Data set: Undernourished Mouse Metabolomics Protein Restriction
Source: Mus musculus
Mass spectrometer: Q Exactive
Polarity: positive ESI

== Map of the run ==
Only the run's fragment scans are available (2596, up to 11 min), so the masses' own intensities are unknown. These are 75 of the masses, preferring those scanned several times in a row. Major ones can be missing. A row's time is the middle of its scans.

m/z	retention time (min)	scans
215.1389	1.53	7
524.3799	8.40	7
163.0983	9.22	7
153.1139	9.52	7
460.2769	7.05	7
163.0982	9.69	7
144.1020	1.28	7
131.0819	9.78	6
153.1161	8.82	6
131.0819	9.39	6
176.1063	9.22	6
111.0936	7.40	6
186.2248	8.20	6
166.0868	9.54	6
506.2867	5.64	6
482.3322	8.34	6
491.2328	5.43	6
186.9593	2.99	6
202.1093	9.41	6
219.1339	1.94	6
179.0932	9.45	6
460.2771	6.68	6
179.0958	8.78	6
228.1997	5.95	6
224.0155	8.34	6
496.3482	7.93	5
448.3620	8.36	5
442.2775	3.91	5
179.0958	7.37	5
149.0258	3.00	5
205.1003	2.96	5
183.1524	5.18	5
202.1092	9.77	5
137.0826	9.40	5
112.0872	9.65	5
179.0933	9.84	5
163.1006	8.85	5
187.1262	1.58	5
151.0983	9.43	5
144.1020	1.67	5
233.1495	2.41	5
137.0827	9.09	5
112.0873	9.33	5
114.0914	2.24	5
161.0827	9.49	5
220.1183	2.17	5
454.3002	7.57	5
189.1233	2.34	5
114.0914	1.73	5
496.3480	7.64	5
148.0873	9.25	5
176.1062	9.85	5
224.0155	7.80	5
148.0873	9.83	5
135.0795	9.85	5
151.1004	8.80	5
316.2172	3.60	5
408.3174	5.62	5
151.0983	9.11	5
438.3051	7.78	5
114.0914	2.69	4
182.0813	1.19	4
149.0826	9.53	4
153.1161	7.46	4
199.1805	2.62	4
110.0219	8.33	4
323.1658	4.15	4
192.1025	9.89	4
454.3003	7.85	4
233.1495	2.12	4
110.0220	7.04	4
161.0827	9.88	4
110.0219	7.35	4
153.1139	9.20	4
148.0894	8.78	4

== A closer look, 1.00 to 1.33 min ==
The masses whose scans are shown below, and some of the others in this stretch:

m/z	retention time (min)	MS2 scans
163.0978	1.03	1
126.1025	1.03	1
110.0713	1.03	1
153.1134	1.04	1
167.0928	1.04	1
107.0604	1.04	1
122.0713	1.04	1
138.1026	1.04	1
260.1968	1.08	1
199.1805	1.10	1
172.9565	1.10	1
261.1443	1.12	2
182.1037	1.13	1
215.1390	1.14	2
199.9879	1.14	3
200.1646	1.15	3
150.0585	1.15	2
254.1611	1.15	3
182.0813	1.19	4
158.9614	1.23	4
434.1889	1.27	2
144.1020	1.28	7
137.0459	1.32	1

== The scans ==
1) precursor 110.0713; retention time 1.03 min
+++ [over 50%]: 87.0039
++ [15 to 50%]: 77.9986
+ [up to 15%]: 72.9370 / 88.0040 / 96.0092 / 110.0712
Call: Ion formula C5H8N3+; adduct and structure open. A better scan would help confirm this. Some main peaks are unassigned, so the spectrum may be mixed.

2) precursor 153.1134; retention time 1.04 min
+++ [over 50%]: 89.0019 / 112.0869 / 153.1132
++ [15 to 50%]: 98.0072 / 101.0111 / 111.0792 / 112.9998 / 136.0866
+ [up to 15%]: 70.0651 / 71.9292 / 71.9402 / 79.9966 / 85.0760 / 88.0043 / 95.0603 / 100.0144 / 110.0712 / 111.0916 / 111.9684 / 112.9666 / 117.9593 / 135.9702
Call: Tentative composition C7H13N4+.

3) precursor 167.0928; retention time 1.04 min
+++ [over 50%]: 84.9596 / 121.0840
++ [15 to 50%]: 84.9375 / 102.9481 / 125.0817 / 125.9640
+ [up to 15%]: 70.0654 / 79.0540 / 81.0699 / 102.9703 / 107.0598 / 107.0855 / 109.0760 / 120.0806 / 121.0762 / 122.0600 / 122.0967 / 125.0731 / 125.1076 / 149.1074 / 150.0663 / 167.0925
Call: Tentative composition C7H11N4O+. A better scan would help confirm this.

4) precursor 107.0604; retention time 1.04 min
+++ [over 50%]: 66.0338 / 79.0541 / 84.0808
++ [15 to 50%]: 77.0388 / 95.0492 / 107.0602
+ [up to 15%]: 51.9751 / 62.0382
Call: Ion formula C6H7N2+; adduct and structure open.

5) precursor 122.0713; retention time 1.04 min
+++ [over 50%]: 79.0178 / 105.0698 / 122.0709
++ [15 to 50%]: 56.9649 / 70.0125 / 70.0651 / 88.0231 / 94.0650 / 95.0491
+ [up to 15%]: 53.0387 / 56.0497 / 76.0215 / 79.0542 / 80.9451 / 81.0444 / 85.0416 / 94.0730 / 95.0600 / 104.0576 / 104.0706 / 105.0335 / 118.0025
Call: Ion formula C6H8N3+; adduct and structure open. A better scan would help confirm this.

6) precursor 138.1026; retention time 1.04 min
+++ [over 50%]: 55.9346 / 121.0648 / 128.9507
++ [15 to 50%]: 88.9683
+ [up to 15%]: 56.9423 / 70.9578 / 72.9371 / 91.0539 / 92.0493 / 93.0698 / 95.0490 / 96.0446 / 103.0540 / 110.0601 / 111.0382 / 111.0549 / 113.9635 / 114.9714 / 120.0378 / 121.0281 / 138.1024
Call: Tentative composition C7H12N3+. The call may need more than this one scan. Some main peaks are unassigned, so the spectrum may be mixed.

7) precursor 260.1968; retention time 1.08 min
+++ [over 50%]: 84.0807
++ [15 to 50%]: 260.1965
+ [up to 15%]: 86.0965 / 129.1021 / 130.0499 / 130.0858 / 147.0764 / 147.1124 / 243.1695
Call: [M+H]+ of C12H25N3O3; a weak lead is H-Lys-Leu-OH, CC(C)CC(NC(=O)C(N)CCCCN)C(=O)O or something close to it. Estimated probability 0.57.
Fragment ions:
m/z 260.1965 C12H26N3O3+ precursor
m/z 243.1695 C12H23N2O3+ (NH3 lost)
m/z 147.1124 C6H15N2O2+
m/z 147.0764 C5H11N2O3+
m/z 129.1021 C6H13N2O+
m/z 86.0965 C5H12N+
m/z 84.0807 C5H10N+

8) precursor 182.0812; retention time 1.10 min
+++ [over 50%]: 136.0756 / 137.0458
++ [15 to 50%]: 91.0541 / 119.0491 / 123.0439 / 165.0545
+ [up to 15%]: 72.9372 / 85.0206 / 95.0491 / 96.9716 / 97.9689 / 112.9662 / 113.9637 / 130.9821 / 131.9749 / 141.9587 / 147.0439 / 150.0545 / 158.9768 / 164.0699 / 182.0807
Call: [M+H]+ of C9H11NO3, probably Tyrosine, NC(Cc1ccc(O)cc1)C(=O)O. Estimated probability 0.88. Class: Carboxylic acids and derivatives.
Structure candidates for C9H11NO3 [M+H]+, most likely first:
Tyrosine, NC(Cc1ccc(O)cc1)C(=O)O 0.88
not listed 0.12
Fragment ions:
m/z 182.0807 C9H12NO3+ precursor
m/z 165.0545 C9H9O3+ (NH3 lost)
m/z 147.0439 C9H7O2+ (H2O + NH3 lost)
m/z 136.0756 C8H10NO+ tyrosine immonium
m/z 123.0439 C7H7O2+ (C2H5NO lost)
m/z 119.0491 C8H7O+ (CH5NO2 lost)
m/z 95.0491 C6H7O+ (C3H5NO2 lost)
m/z 91.0541 C7H7+ benzyl/tropylium

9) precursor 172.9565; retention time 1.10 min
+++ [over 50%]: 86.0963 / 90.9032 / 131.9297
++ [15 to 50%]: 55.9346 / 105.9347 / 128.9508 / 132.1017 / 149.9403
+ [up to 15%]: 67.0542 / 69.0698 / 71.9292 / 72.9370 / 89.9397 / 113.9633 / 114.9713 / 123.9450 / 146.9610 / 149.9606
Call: Reads as inorganic or metal-containing ion. Estimated probability 0.80.

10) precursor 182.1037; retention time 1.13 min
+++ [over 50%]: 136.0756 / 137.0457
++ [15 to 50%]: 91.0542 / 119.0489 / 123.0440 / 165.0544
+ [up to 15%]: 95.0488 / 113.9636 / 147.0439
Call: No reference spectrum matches. Formula: undetermined. Mass differences fit C2H7N to 137.0457. Small ions: 137.0457 C5H5N4O+, 136.0756 C8H10NO+, 123.0440 C7H7O2+. Commonly read as 136.0756 (tyrosine immonium), though other structures fit.

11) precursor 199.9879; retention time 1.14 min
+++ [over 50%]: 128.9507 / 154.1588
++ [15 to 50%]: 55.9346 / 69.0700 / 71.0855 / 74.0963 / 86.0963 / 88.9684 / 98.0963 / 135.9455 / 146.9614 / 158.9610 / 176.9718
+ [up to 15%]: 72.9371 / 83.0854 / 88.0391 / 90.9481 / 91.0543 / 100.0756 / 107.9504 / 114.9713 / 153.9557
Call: Reads as inorganic or metal-containing ion. Estimated probability 0.80.

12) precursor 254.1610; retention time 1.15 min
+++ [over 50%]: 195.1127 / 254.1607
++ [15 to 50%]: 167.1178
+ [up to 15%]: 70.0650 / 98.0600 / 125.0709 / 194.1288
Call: [M+H]+ of C11H19N5O2; a weak lead is Verpacamide A, NC(N)=NCCCC1NC(=O)C2CCCN2C1=O or something close to it. Estimated probability 0.60. Class: Carboxylic acids and derivatives.
Fragment ions:
m/z 254.1607 C11H20N5O2+ precursor
m/z 195.1127 C10H15N2O2+ (CH5N3 lost)
m/z 194.1288 C10H16N3O+ (CH4N2O lost)
m/z 167.1178 C9H15N2O+ (C2H5N3O lost)
m/z 125.0709 C6H9N2O+
m/z 98.0600 C5H8NO+
m/z 70.0650 C4H8N+

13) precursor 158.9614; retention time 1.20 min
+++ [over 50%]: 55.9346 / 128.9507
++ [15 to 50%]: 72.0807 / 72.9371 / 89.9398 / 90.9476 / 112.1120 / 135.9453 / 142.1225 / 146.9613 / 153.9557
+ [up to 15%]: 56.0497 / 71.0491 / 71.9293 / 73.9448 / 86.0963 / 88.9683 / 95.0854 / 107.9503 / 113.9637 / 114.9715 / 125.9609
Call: Reads as salt cluster ion. Estimated probability 0.80.

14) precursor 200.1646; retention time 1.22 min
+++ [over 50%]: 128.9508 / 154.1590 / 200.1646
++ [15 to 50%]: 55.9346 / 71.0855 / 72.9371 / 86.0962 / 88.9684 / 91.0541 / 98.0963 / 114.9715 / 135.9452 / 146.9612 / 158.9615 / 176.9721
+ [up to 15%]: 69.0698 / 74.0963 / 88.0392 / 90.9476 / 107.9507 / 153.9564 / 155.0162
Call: Tentative composition C11H22NO2+. Some main peaks are unassigned, so the spectrum may be mixed.

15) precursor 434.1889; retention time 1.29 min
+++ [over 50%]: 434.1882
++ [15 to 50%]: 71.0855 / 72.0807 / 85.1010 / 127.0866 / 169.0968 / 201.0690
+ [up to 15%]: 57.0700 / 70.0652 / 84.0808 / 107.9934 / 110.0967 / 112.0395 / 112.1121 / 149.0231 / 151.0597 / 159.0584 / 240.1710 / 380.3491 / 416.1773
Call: Tentative composition C17H32N5O4S2+. Estimated probability 0.64.
Fragment ions:
m/z 434.1882 C17H32N5O4S2+ precursor
m/z 416.1773 C17H30N5O3S2+ (H2O lost)
m/z 240.1710 C12H22N3O2+
m/z 169.0968 C8H13N2O2+
m/z 159.0584 C6H11N2OS+
m/z 149.0231 C8H5O3+
m/z 127.0866 C6H11N2O+
m/z 112.1121 C7H14N+
m/z 112.0395 C5H6NO2+
m/z 110.0967 C7H12N+
m/z 107.9934 C2H6NS2+
m/z 85.1010 C6H13+
m/z 84.0808 C5H10N+
m/z 72.0807 C4H10N+
m/z 71.0855 C5H11+
m/z 70.0652 C4H8N+
m/z 57.0700 C4H9+

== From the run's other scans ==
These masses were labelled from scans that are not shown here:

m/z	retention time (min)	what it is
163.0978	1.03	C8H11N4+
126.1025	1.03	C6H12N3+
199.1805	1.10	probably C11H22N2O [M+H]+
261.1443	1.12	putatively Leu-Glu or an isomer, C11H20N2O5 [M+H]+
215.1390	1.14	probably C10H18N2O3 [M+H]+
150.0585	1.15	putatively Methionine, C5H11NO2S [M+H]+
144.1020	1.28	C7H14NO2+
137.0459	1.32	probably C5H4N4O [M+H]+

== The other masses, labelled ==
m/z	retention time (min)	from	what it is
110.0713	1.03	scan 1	probably C5H8N3+ (the spectrum may be mixed)
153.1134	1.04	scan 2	tentatively C7H13N4+
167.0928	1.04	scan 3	tentatively C7H11N4O+
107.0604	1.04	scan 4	probably C6H7N2+
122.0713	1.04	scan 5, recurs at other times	probably C6H8N3+ (perhaps background, or a peak's tail)
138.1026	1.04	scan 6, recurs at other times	tentatively C7H12N3+ (the spectrum may be mixed) (perhaps background, or a peak's tail)
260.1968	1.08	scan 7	tentatively H-Lys-Leu-OH or an isomer, C12H25N3O3 [M+H]+
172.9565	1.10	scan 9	probably an inorganic or metal-containing ion
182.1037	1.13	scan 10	unassigned
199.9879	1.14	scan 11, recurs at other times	probably an inorganic or metal-containing ion (perhaps background, or a peak's tail)
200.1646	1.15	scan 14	tentatively C11H22NO2+ (the spectrum may be mixed)
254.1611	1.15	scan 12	tentatively Verpacamide A or an isomer, C11H19N5O2 [M+H]+
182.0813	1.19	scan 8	likely Tyrosine, C9H11NO3 [M+H]+
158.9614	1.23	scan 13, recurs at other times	probably a salt cluster ion (perhaps background, or a peak's tail)
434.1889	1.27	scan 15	tentatively C17H32N5O4S2+